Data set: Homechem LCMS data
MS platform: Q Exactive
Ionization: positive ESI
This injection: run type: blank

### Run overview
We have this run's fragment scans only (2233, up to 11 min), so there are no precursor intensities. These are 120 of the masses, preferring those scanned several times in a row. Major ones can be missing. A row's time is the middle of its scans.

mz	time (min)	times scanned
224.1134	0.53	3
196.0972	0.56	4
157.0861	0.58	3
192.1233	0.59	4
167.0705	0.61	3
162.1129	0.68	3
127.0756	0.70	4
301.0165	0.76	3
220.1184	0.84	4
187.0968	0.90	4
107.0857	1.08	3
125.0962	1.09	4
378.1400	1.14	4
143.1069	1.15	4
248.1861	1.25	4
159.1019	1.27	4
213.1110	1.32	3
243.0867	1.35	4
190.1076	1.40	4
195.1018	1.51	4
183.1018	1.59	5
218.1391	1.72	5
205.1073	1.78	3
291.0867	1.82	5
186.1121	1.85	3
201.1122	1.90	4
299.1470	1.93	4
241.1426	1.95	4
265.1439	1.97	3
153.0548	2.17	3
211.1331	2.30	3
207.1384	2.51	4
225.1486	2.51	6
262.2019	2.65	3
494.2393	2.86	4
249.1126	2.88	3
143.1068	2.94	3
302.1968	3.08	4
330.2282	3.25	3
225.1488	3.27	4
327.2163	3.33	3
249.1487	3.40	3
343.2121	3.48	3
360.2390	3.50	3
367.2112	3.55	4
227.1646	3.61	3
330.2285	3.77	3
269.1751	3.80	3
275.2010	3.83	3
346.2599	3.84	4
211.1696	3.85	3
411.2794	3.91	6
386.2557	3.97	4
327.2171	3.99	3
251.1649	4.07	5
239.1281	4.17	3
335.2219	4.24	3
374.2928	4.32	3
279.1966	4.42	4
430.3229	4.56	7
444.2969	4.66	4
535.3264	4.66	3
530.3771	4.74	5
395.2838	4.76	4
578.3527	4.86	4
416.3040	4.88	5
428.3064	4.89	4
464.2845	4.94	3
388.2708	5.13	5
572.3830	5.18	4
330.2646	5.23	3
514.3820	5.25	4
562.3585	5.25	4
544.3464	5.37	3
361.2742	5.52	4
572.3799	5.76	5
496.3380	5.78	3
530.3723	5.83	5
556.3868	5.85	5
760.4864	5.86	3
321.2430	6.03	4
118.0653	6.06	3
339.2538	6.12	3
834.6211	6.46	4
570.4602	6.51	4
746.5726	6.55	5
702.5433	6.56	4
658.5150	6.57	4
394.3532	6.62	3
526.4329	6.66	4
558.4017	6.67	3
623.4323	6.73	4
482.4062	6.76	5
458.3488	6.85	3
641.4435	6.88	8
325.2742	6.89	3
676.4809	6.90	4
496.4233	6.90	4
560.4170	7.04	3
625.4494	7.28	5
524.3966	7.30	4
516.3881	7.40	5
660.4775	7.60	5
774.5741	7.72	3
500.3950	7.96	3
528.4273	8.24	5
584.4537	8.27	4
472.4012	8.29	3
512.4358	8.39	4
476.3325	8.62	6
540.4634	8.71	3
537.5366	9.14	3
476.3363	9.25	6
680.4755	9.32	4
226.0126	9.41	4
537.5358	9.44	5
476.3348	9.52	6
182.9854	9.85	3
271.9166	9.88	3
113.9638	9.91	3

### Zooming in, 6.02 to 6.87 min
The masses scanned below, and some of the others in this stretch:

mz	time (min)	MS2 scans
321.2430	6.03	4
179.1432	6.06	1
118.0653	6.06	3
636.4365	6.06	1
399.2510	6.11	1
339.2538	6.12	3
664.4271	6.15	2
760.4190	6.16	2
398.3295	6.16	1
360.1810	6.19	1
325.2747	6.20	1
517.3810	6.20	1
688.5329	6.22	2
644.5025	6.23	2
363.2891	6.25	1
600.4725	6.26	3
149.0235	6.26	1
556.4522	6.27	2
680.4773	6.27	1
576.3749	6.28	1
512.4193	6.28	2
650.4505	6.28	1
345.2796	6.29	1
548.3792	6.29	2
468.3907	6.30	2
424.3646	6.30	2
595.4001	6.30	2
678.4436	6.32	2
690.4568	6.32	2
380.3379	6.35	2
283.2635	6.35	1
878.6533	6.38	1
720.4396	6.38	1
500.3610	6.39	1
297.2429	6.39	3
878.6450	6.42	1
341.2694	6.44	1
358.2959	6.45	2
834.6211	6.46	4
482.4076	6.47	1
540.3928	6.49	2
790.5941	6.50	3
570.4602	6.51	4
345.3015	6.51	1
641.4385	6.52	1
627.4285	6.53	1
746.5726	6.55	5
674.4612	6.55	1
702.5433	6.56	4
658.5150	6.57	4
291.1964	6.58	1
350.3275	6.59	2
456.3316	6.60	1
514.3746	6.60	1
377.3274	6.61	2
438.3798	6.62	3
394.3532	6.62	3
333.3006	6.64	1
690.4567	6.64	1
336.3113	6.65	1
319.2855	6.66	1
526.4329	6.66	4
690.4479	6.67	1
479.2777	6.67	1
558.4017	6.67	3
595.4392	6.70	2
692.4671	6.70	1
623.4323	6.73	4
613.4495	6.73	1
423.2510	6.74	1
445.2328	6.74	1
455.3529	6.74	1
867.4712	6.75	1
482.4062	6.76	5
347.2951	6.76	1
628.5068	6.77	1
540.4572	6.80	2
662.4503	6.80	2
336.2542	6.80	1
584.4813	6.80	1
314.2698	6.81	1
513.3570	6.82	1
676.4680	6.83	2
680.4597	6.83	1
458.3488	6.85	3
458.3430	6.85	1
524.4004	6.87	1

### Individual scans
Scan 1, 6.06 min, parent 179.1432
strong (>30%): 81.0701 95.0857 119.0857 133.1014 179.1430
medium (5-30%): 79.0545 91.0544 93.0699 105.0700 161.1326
Ion formula C12H19O+; adduct and structure open.
Annotated peaks: 179.1430: C12H19O+ precursor; 161.1326: C12H17+ (loss of H2O); 119.0857: C9H11+ (loss of C3H8O); 105.0700: C8H9+ (loss of C4H10O); 95.0857: C7H11+ (loss of C5H8O); 93.0699: C7H9+ (loss of C5H10O); 91.0544: C7H7+ (loss of C5H12O); 81.0701: C6H9+ (loss of C6H10O); 79.0545: C6H7+

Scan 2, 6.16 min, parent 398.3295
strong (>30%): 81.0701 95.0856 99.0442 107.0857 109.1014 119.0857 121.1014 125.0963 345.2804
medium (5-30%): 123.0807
Ion C23H44NO4+, likely [M+NH4]+ of C23H40O4; structure open.
Annotated peaks: 345.2804: C23H37O2+ (loss of 2 H2O + NH3); 119.0857: C9H11+; 109.1014: C8H13+; 107.0857: C8H11+; 99.0442: C5H7O2+; 95.0856: C7H11+; 81.0701: C6H9+

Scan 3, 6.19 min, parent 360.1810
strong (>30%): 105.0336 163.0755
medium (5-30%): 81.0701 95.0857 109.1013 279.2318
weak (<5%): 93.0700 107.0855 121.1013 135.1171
Ion C20H26NO5+, likely [M+NH4]+ of C20H22O5; structure open. Likely class: Benzene and substituted derivatives.
Annotated peaks: 163.0755: C10H11O2+; 109.1013: C8H13+; 105.0336: C7H5O+; 95.0857: C7H11+; 81.0701: C6H9+

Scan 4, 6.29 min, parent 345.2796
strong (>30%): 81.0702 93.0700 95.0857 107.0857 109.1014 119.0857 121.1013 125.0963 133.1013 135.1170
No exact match. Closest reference: FA 20:3 ([M+H-H2O]+ 289.2526), shifted by +56.0262 (+C3H4O). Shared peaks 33, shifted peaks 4. Ion formula C23H37O2+. The formula is firmer than the structure.
Annotated peaks: 135.1170: C10H15+; 119.0857: C9H11+; 109.1014: C8H13+; 107.0857: C8H11+; 95.0857: C7H11+; 93.0700: C7H9+; 81.0702: C6H9+

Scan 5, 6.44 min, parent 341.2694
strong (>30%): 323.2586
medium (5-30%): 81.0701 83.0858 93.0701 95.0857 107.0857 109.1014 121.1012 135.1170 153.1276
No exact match. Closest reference: FA 18:2;O ([M+H]+ 297.2424), shifted by +44.0262 (+C2H4O). 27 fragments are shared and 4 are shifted. Likely C20H36O4, observed as [M+H]+. Treat the relationship as a lead only.
Annotated peaks: 323.2586: C20H35O3+ (loss of H2O); 153.1276: C10H17O+; 135.1170: C10H15+; 109.1014: C8H13+; 107.0857: C8H11+; 95.0857: C7H11+; 93.0701: C7H9+; 83.0858: C6H11+; 81.0701: C6H9+

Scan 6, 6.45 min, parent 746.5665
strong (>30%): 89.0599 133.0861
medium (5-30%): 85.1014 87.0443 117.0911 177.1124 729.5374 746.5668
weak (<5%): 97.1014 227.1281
Tentatively CCCCCCCCCCCCCOCCOCCOCCOCCOCCOCCOCCOCCOCCOCCOCCOCCO or a related isomer (C37H76O13, [M+NH4]+).
Ranked candidates for C37H76O13 [M+NH4]+: CCCCCCCCCCCCCOCCOCCOCCOCCOCCOCCOCCOCCOCCOCCOCCOCCO (0.37); CC(C)CCCCCCCCCCOCCOCCOCCOCCOCCOCCOCCOCCOCCOCCOCCOCCO (0.04); none of these (0.59)
Annotated peaks: 746.5668: C37H80NO13+ precursor; 729.5374: C37H77O13+ (loss of NH3); 227.1281: C12H19O4+; 177.1124: C8H17O4+; 117.0911: C6H13O2+; 97.1014: C7H13+; 89.0599: C4H9O2+; 87.0443: C4H7O2+; 85.1014: C6H13+

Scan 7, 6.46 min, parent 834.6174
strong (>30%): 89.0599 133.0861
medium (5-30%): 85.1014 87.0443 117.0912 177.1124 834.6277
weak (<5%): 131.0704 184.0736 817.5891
Tentatively CCCCCCCCCCCCCOCCOCCOCCOCCOCCOCCOCCOCCOCCOCCOCCOCCOCCOCCO or a related isomer (C41H84O15, [M+NH4]+). Likely class: Organooxygen compounds.
Ranked candidates for C41H84O15 [M+NH4]+: CCCCCCCCCCCCCOCCOCCOCCOCCOCCOCCOCCOCCOCCOCCOCCOCCOCCOCCO (0.37); CC(C)CCCCCCCCCCOCCOCCOCCOCCOCCOCCOCCOCCOCCOCCOCCOCCOCCOCCO (0.05); none of these (0.58)
Annotated peaks: 817.5891: C41H85O15+ (loss of NH3); 177.1124: C8H17O4+; 117.0912: C6H13O2+; 89.0599: C4H9O2+; 87.0443: C4H7O2+; 85.1014: C6H13+

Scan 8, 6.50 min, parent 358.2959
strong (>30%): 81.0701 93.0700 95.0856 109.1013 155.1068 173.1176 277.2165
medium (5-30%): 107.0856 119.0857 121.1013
Elutes with scan 5, and the two masses fit one molecule, C20H36O4, as [M+H]+ there and [M+NH4]+ here. The ion is then C20H40NO4+.
Annotated peaks: 277.2165: C18H29O2+; 173.1176: C9H17O3+; 155.1068: C9H15O2+; 119.0857: C9H11+; 109.1013: C8H13+; 107.0856: C8H11+; 95.0856: C7H11+; 93.0700: C7H9+; 81.0701: C6H9+

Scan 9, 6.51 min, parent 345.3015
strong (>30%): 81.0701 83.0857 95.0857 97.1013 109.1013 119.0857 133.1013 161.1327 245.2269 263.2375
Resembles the [M+CH3OH+H]+ spectrum of Nephromopsic acid (CCCCCCCCCCCCCC1OC(=O)C(C)C1C(=O)O, m/z 359.2792); the precursor differs by +H2 -O. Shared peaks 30, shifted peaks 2. Formula C19H36O3, [M+CH3OH+H]+. The scaffold is a hypothesis.
Annotated peaks: 263.2375: C18H31O+; 245.2269: C18H29+; 161.1327: C12H17+; 119.0857: C9H11+; 109.1013: C8H13+; 97.1013: C7H13+; 95.0857: C7H11+; 83.0857: C6H11+; 81.0701: C6H9+

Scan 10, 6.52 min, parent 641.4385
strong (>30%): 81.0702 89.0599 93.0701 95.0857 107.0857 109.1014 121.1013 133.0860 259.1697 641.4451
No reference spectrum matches. Candidate ion formulas, none certain: C32H66O10P+ 0.49. Fragments with one fitting formula: 109.1014 C8H13+, 107.0857 C8H11+, 95.0857 C7H11+, 93.0701 C7H9+, 89.0599 C4H9O2+, 81.0702 C6H9+. Possible markers: 89.0599 (polyethylene glycol unit).

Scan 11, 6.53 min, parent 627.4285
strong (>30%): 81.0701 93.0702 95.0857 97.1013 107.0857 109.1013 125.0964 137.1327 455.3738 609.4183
Ion formula probably C38H59O7+.
Annotated peaks: 609.4183: C38H57O6+ (loss of H2O); 455.3738: C27H51O5+; 137.1327: C10H17+; 109.1013: C8H13+; 107.0857: C8H11+; 97.1013: C7H13+; 95.0857: C7H11+; 93.0702: C7H9+; 81.0701: C6H9+

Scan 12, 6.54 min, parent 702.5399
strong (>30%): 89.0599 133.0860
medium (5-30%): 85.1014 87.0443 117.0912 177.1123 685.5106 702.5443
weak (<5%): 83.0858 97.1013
Ion C35H76NO12+, likely [M+NH4]+ of C35H72O12; structure open.
Ranked candidates for C35H72O12 [M+NH4]+: CCCCCCCCCCCCCOCCOCCOCCOCCOCCOCCOCCOCCOCCOCCOCCO (0.47); CC(C)CCCCCCCCCCOCCOCCOCCOCCOCCOCCOCCOCCOCCOCCOCCO (0.04); none of these (0.49)
Annotated peaks: 702.5443: C35H76NO12+ precursor; 685.5106: C35H73O12+ (loss of NH3); 177.1123: C8H17O4+; 117.0912: C6H13O2+; 97.1013: C7H13+; 89.0599: C4H9O2+; 87.0443: C4H7O2+; 85.1014: C6H13+; 83.0858: C6H11+

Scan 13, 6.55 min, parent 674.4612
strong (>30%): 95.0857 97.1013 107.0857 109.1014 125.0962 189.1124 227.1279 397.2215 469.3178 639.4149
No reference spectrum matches. Candidate ion formulas, none certain: C39H64NO8+ 0.19. Fragments with one fitting formula: 109.1014 C8H13+, 107.0857 C8H11+, 97.1013 C7H13+, 95.0857 C7H11+.

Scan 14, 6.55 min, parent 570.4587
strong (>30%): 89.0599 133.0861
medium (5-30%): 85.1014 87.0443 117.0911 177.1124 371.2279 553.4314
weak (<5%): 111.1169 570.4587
Ion C29H64NO9+, likely [M+NH4]+ of C29H60O9; structure open. Likely class: Organooxygen compounds.
Ranked candidates for C29H60O9 [M+NH4]+: CCCCCCCCCCCCCOCCOCCOCCOCCOCCOCCOCCOCCO (0.24); CCCCCCCCCCCCOCCOCCOCCOCCOCCOCCOCCOCCOC (0.04); CC(C)CCCCCCCCCCOCCOCCOCCOCCOCCOCCOCCOCCO (0.03); none of these (0.69)
Annotated peaks: 570.4587: C29H64NO9+ precursor; 553.4314: C29H61O9+ (loss of NH3); 371.2279: C16H35O9+; 177.1124: C8H17O4+; 117.0911: C6H13O2+; 111.1169: C8H15+; 89.0599: C4H9O2+; 87.0443: C4H7O2+; 85.1014: C6H13+

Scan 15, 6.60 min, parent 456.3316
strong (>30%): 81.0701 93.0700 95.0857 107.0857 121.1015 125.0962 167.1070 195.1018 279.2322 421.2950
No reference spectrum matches. Candidate ion formulas, none certain: C25H46NO6+ 0.75. If right, neutral C25H42O6, [M+NH4]+. If C25H46NO6+: assigned ions: 421.2950 C25H41O5+, 279.2322 C18H31O2+, 195.1018 C11H15O3+, 167.1070 C10H15O2+, 107.0857 C8H11+, 95.0857 C7H11+, 93.0700 C7H9+, 81.0701 C6H9+. Losses from the precursor: H2O + NH3 to 421.2950.

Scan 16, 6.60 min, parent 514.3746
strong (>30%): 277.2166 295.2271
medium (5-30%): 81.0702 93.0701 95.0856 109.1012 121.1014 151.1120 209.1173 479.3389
Ion formula probably C28H52NO7+.
Annotated peaks: 479.3389: C28H47O6+ (loss of H2O + NH3); 295.2271: C18H31O3+; 277.2166: C18H29O2+; 209.1173: C12H17O3+; 151.1120: C10H15O+; 109.1012: C8H13+; 95.0856: C7H11+; 93.0701: C7H9+; 81.0702: C6H9+

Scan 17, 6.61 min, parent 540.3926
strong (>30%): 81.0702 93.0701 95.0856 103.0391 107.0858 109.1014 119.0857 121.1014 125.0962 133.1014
Ion formula probably C30H54NO7+. The call may need more than this one scan.
Annotated peaks: 119.0857: C9H11+; 109.1014: C8H13+; 107.0858: C8H11+; 103.0391: C4H7O3+; 95.0856: C7H11+; 93.0701: C7H9+; 81.0702: C6H9+

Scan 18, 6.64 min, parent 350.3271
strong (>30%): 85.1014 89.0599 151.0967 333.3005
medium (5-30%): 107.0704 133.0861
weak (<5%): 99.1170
Tentatively 2-[2-(2-tridecoxyethoxy)ethoxy]ethanol, CCCCCCCCCCCCCOCCOCCOCCO or a related isomer (C19H40O4, [M+NH4]+).
Annotated peaks: 333.3005: C19H41O4+ (loss of NH3); 151.0967: C6H15O4+; 107.0704: C4H11O3+; 85.1014: C6H13+

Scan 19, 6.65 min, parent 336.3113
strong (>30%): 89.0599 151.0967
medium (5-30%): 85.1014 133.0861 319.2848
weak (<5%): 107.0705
[M+NH4]+ of C18H38O4; probably Triethylene Glycol Monododecyl Ether, CCCCCCCCCCCCOCCOCCOCCO or a near isomer. Likely class: Organooxygen compounds.
Annotated peaks: 319.2848: C18H39O4+ (loss of NH3); 151.0967: C6H15O4+; 107.0705: C4H11O3+; 85.1014: C6H13+

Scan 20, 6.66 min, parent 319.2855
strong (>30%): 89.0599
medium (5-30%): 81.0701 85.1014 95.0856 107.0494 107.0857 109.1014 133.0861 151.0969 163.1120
Appears at about the same time as scan 19, and together they fit one molecule, C18H38O4, as [M+NH4]+ there and [M+H]+ here. [M+H]+ of C18H38O4; probably Triethylene Glycol Monododecyl Ether, CCCCCCCCCCCCOCCOCCOCCO or a near isomer.
Ranked candidates for C18H38O4 [M+H]+: Triethylene Glycol Monododecyl Ether, CCCCCCCCCCCCOCCOCCOCCO (0.43); none of these (0.57)
Annotated peaks: 151.0969: C6H15O4+; 109.1014: C8H13+; 107.0857: C8H11+; 95.0856: C7H11+; 85.1014: C6H13+; 81.0701: C6H9+

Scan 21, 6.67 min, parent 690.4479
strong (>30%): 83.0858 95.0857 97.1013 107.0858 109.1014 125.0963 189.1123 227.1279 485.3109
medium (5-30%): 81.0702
Ion formula probably C32H68NO12S+. This ion alone may not settle the call.
Annotated peaks: 227.1279: C12H19O4+; 189.1123: C9H17O4+; 109.1014: C8H13+; 107.0858: C8H11+; 97.1013: C7H13+; 95.0857: C7H11+; 83.0858: C6H11+; 81.0702: C6H9+

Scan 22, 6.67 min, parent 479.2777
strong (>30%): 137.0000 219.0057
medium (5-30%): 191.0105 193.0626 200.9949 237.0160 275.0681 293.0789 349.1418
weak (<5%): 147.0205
Ion formula probably C25H44KO6+. This ion alone may not settle the call.
Annotated peaks: 349.1418: C17H26KO5+; 293.0789: C13H18KO5+; 237.0160: C9H10KO5+; 219.0057: C9H8KO4+; 200.9949: C9H6KO3+; 193.0626: C9H14KO2+; 191.0105: C8H8KO3+; 147.0205: C7H8KO+; 137.0000: C5H6KO2+

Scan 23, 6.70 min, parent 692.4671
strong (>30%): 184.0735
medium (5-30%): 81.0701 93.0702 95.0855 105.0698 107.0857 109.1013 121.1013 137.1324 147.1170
The ion is best explained as C39H67NO7P+.
Annotated peaks: 184.0735: C5H15NO4P+; 137.1324: C10H17+; 109.1013: C8H13+; 107.0857: C8H11+; 105.0698: C8H9+; 95.0855: C7H11+; 93.0702: C7H9+; 81.0701: C6H9+

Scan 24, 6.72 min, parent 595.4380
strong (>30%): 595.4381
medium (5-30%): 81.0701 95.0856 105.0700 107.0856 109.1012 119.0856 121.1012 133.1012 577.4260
Ion formula probably C38H59O5+. A better scan would help confirm this.
Annotated peaks: 595.4381: C38H59O5+ precursor; 577.4260: C38H57O4+ (loss of H2O); 119.0856: C9H11+; 109.1012: C8H13+; 107.0856: C8H11+; 105.0700: C8H9+; 95.0856: C7H11+; 81.0701: C6H9+

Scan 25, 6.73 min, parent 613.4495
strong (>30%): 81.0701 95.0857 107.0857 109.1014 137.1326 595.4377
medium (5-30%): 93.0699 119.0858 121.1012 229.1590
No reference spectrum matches. Candidate ion formulas, none certain: C38H61O6+ 0.69; C37H62N2O3P+ 0.09. If C38H61O6+: assigned ions: 595.4377 C38H59O5+, 229.1590 C16H21O+, 137.1326 C10H17+, 119.0858 C9H11+, 109.1014 C8H13+, 107.0857 C8H11+, 95.0857 C7H11+, 93.0699 C7H9+, 81.0701 C6H9+. Losses from the precursor: H2O to 595.4377.

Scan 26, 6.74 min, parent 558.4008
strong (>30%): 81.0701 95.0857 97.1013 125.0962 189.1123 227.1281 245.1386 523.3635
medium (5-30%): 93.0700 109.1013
Ion formula probably C30H56NO8+.
Annotated peaks: 523.3635: C30H51O7+ (loss of H2O + NH3); 245.1386: C12H21O5+; 227.1281: C12H19O4+; 189.1123: C9H17O4+; 109.1013: C8H13+; 97.1013: C7H13+; 95.0857: C7H11+; 93.0700: C7H9+; 81.0701: C6H9+

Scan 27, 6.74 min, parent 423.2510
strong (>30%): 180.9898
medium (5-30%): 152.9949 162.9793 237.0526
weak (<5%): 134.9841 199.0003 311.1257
[M+H]+ of C20H39O7P; best candidate, uncertain: dibutyl 2-dibutoxyphosphorylbutanedioate, CCCCOC(=O)CC(C(=O)OCCCC)P(=O)(OCCCC)OCCCC.
Ranked candidates for C20H39O7P [M+H]+: dibutyl 2-dibutoxyphosphorylbutanedioate, CCCCOC(=O)CC(C(=O)OCCCC)P(=O)(OCCCC)OCCCC (0.63); none of these (0.37)
Annotated peaks: 237.0526: C8H14O6P+; 199.0003: C4H8O7P+; 180.9898: C4H6O6P+; 162.9793: C4H4O5P+; 152.9949: C3H6O5P+

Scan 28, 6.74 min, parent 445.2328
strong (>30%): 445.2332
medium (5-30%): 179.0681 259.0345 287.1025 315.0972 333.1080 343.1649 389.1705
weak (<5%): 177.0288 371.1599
Comes out with scan 27, and the two masses fit one molecule, C20H39O7P, as [M+H]+ there and [M+Na]+ here. [M+Na]+ of C20H39O7P; best candidate, uncertain: dibutyl 2-dibutoxyphosphorylbutanedioate, CCCCOC(=O)CC(C(=O)OCCCC)P(=O)(OCCCC)OCCCC.
Ranked candidates for C20H39O7P [M+Na]+: dibutyl 2-dibutoxyphosphorylbutanedioate, CCCCOC(=O)CC(C(=O)OCCCC)P(=O)(OCCCC)OCCCC (0.54); CC(C)COC(=O)CC(C(=O)OCC(C)C)P(=O)(OCC(C)C)OCC(C)C (in silico) (0.06); none of these (0.40)
Annotated peaks: 445.2332: C20H39NaO7P+ precursor; 389.1705: C16H31NaO7P+ (loss of C4H8); 371.1599: C16H29NaO6P+ (loss of C4H10O); 343.1649: C15H29NaO5P+; 333.1080: C12H23NaO7P+; 315.0972: C12H21NaO6P+; 287.1025: C11H21NaO5P+; 259.0345: C8H13NaO6P+; 179.0681: C8H12NaO3+; 177.0288: C4H11NaO4P+

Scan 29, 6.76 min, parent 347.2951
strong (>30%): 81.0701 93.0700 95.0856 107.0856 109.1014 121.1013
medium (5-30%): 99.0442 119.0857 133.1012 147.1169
Ion formula C23H39O2+; adduct and structure open.
Annotated peaks: 119.0857: C9H11+; 109.1014: C8H13+; 107.0856: C8H11+; 99.0442: C5H7O2+; 95.0856: C7H11+; 93.0700: C7H9+; 81.0701: C6H9+

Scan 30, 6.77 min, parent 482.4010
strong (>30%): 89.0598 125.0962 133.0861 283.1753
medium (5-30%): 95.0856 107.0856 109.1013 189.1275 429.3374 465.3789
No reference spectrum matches. No confident formula. Fragments with one fitting formula: 109.1013 C8H13+, 107.0856 C8H11+, 95.0856 C7H11+, 89.0598 C4H9O2+. Possible markers: 89.0598 (polyethylene glycol unit).

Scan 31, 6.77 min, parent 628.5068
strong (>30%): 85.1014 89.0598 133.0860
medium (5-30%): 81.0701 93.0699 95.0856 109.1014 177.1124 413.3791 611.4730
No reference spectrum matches. No confident formula. Fragments with one fitting formula: 109.1014 C8H13+, 95.0856 C7H11+, 93.0699 C7H9+, 89.0598 C4H9O2+, 85.1014 C6H13+, 81.0701 C6H9+. Possible markers: 89.0598 (polyethylene glycol unit).

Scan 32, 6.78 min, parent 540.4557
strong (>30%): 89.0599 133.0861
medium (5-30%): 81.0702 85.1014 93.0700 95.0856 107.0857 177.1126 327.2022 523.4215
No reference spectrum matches. No confident formula. Fragments with one fitting formula: 107.0857 C8H11+, 95.0856 C7H11+, 93.0700 C7H9+, 89.0599 C4H9O2+, 85.1014 C6H13+, 81.0702 C6H9+. Possible markers: 89.0599 (polyethylene glycol unit).

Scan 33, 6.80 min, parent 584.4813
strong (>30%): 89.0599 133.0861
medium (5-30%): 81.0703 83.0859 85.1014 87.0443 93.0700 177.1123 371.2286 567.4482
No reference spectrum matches. No confident formula. Fragments with one fitting formula: 93.0700 C7H9+, 89.0599 C4H9O2+, 87.0443 C4H7O2+, 85.1014 C6H13+, 83.0859 C6H11+, 81.0703 C6H9+. Possible markers: 89.0599 (polyethylene glycol unit).

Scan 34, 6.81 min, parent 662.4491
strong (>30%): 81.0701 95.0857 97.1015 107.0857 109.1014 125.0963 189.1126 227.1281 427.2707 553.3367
Ion C34H64NO11+, likely [M+NH4]+ of C34H60O11; structure open. A better scan would help confirm this.
Ranked candidates for C34H60O11 [M+NH4]+: CCCCCCCCCc1ccc(OCCOCCOCCOCCOCCOCCOCCOCCOCCC(=O)O)cc1 (0.45); CCCCCCCCCc1ccc(OCCOCCOCCOCCOCCOCCOCCOCCOCC(=O)OC)cc1 (0.04); CCCCCCCCc1ccc(OCCOCCOCCOCCOCCOCCOCCOCCOCCOCC=O)cc1 (0.03); none of these (0.48)
Annotated peaks: 427.2707: C23H39O7+; 227.1281: C12H19O4+; 189.1126: C9H17O4+; 109.1014: C8H13+; 107.0857: C8H11+; 97.1015: C7H13+; 95.0857: C7H11+; 81.0701: C6H9+

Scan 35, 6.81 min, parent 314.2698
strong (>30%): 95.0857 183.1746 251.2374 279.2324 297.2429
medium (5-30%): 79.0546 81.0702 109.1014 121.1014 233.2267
Ion formula C18H36NO3+; adduct and structure open.
Annotated peaks: 297.2429: C18H33O3+ (loss of NH3); 279.2324: C18H31O2+ (loss of H2O + NH3); 251.2374: C17H31O+ (loss of CH5NO2); 233.2267: C17H29+; 183.1746: C12H23O+; 109.1014: C8H13+; 95.0857: C7H11+; 81.0702: C6H9+; 79.0546: C6H7+

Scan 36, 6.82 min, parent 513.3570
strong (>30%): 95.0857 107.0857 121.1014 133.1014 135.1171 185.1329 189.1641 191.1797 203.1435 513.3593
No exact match. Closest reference: 3-O-acetyl-11-hydroxy-beta-boswellic acid, CC(=O)OC1CCC2(C)C(CCC3(C)C2C(O)C=C2C4C(C)C(C)CCC4(C)CCC23C)C1(C)C(=O)O ([M+H-H2O]+ 497.3625), shifted by +15.9949 (+O). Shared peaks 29, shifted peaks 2. Ion formula C32H49O5+. The formula is firmer than the structure.
Annotated peaks: 513.3593: C32H49O5+ precursor; 203.1435: C14H19O+; 191.1797: C14H23+; 189.1641: C14H21+; 185.1329: C14H17+; 135.1171: C10H15+; 107.0857: C8H11+; 95.0857: C7H11+

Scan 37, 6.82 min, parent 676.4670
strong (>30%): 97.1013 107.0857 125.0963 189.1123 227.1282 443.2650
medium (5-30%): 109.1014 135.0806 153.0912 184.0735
Ion formula probably C35H66NO11+. A better scan would help confirm this.
Ranked candidates for C35H62O11 [M+NH4]+: CCCCCCCCCc1ccc(OCCOCCOCCOCCOCCOCCOCCOCCOCCOC(C)=O)cc1 (0.39); none of these (0.61)
Annotated peaks: 443.2650: C23H39O8+; 227.1282: C12H19O4+; 189.1123: C9H17O4+; 153.0912: C9H13O2+; 109.1014: C8H13+; 107.0857: C8H11+; 97.1013: C7H13+

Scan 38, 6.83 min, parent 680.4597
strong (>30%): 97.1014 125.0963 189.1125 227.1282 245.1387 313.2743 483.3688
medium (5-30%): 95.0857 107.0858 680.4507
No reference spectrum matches. Candidate ion formulas, none certain: C34H66NO12+ 0.57. If right, neutral C34H62O12, [M+NH4]+. If C34H66NO12+: fragments: 483.3688 C28H51O6+, 313.2743 C19H37O3+, 245.1387 C12H21O5+, 227.1282 C12H19O4+, 189.1125 C9H17O4+, 107.0858 C8H11+, 97.1014 C7H13+, 95.0857 C7H11+.

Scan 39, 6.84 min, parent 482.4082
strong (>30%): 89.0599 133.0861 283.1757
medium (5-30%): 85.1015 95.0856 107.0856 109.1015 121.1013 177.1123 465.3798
Ion C25H56NO7+, likely [M+NH4]+ of C25H52O7; structure open.
Annotated peaks: 465.3798: C25H53O7+ (loss of NH3); 283.1757: C12H27O7+; 109.1015: C8H13+; 107.0856: C8H11+; 95.0856: C7H11+; 85.1015: C6H13+

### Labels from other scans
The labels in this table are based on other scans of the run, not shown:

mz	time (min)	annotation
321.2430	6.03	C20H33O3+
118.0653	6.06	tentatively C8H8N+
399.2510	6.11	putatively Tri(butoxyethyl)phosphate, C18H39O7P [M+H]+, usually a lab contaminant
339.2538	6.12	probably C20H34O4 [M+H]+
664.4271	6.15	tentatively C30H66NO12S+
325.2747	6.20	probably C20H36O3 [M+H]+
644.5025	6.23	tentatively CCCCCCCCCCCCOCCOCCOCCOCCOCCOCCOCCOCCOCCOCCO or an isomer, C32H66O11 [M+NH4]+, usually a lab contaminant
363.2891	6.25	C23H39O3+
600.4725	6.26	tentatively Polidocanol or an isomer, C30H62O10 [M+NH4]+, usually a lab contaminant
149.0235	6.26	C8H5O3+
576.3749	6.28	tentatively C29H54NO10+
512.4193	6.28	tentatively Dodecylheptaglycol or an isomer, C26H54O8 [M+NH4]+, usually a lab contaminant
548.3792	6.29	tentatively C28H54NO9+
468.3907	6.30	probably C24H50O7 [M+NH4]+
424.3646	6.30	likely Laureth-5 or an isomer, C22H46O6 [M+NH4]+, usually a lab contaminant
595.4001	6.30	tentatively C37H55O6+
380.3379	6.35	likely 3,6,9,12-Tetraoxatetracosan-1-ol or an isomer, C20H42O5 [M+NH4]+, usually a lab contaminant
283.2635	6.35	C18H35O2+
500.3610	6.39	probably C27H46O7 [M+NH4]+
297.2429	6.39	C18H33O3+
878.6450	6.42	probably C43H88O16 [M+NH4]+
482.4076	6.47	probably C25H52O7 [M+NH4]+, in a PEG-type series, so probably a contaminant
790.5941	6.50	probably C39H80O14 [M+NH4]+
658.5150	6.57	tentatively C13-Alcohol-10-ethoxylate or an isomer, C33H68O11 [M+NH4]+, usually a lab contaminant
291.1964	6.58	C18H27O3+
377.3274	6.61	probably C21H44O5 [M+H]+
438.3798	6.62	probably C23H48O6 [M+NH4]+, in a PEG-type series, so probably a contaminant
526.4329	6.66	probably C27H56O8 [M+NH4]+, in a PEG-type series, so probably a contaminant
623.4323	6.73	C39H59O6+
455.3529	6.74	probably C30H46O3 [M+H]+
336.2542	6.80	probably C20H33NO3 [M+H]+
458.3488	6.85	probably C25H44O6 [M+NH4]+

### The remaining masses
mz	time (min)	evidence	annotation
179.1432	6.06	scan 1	C12H19O+
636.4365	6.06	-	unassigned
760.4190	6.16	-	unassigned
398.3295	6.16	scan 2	probably C23H40O4 [M+NH4]+
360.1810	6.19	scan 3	probably C20H22O5 [M+NH4]+
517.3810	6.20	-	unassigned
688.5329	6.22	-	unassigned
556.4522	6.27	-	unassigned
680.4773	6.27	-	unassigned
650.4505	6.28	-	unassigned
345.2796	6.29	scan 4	C23H37O2+
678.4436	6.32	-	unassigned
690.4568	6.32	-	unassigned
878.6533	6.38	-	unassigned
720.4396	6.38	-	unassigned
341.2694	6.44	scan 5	probably C20H36O4 [M+H]+
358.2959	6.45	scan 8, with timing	probably [M+NH4]+ of the molecule that gives 341.2694 (C20H36O4)
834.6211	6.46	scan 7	tentatively CCCCCCCCCCCCCOCCOCCOCCOCCOCCOCCOCCOCCOCCOCCOCCOCCOCCOCCO or an isomer, C41H84O15 [M+NH4]+, usually a lab contaminant
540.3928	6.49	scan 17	tentatively C30H54NO7+
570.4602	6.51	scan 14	probably C29H60O9 [M+NH4]+, in a PEG-type series, so probably a contaminant
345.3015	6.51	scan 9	probably C19H36O3 [M+CH3OH+H]+
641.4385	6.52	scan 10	unassigned
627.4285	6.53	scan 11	tentatively C38H59O7+
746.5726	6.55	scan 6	tentatively CCCCCCCCCCCCCOCCOCCOCCOCCOCCOCCOCCOCCOCCOCCOCCOCCO or an isomer, C37H76O13 [M+NH4]+, usually a lab contaminant
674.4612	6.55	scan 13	unassigned
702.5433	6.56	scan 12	probably C35H72O12 [M+NH4]+
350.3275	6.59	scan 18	tentatively 2-[2-(2-tridecoxyethoxy)ethoxy]ethanol or an isomer, C19H40O4 [M+NH4]+, usually a lab contaminant
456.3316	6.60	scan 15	unassigned
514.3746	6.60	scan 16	tentatively C28H52NO7+
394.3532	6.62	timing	probably [M+NH4]+ of the molecule that gives 377.3274 (C21H44O5)
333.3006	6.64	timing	probably [M+H]+ of the molecule that gives 350.3275 (tentatively 2-[2-(2-tridecoxyethoxy)ethoxy]ethanol or an isomer), usually a lab contaminant
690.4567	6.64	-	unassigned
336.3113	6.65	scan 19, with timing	probably [M+NH4]+ of the molecule that gives 319.2855 (likely Triethylene Glycol Monododecyl Ether or an isomer), usually a lab contaminant
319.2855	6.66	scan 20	likely Triethylene Glycol Monododecyl Ether or an isomer, C18H38O4 [M+H]+, usually a lab contaminant
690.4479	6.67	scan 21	tentatively C32H68NO12S+
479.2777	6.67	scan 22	tentatively C25H44KO6+
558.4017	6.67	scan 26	tentatively C30H56NO8+
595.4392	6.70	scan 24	tentatively C38H59O5+
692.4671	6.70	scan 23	C39H67NO7P+
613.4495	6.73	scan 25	unassigned
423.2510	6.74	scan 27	tentatively dibutyl 2-dibutoxyphosphorylbutanedioate, C20H39O7P [M+H]+, usually a lab contaminant
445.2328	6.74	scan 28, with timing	probably [M+Na]+ of the molecule that gives 423.2510 (tentatively dibutyl 2-dibutoxyphosphorylbutanedioate), usually a lab contaminant
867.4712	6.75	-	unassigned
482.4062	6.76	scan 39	probably C25H52O7 [M+NH4]+, in a PEG-type series, so probably a contaminant
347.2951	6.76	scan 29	C23H39O2+
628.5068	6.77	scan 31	unassigned
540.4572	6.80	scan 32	unassigned
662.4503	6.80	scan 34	probably C34H60O11 [M+NH4]+
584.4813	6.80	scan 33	unassigned
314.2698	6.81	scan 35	C18H36NO3+
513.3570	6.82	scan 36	C32H49O5+
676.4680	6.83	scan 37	tentatively C35H66NO11+
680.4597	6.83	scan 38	unassigned
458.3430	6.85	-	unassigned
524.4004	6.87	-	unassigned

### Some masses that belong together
- At 6.44 min, 2 masses probably come from one molecule, C20H36O4: 341.2694 [M+H]+ and 358.2959 [M+NH4]+.
- At 6.59 min, 2 masses probably come from one molecule, tentatively 2-[2-(2-tridecoxyethoxy)ethoxy]ethanol or an isomer (C19H40O4), usually a lab contaminant: 350.3275 [M+NH4]+ and 333.3006 [M+H]+.
- At 6.61 min, 2 masses probably come from one molecule, C21H44O5: 377.3274 [M+H]+ and 394.3532 [M+NH4]+.
- At 6.66 min, 2 masses probably come from one molecule, likely Triethylene Glycol Monododecyl Ether or an isomer (C18H38O4), usually a lab contaminant: 319.2855 [M+H]+ and 336.3113 [M+NH4]+.
- At 6.74 min, 2 masses probably come from one molecule, tentatively dibutyl 2-dibutoxyphosphorylbutanedioate (C20H39O7P), usually a lab contaminant: 423.2510 [M+H]+ and 445.2328 [M+Na]+.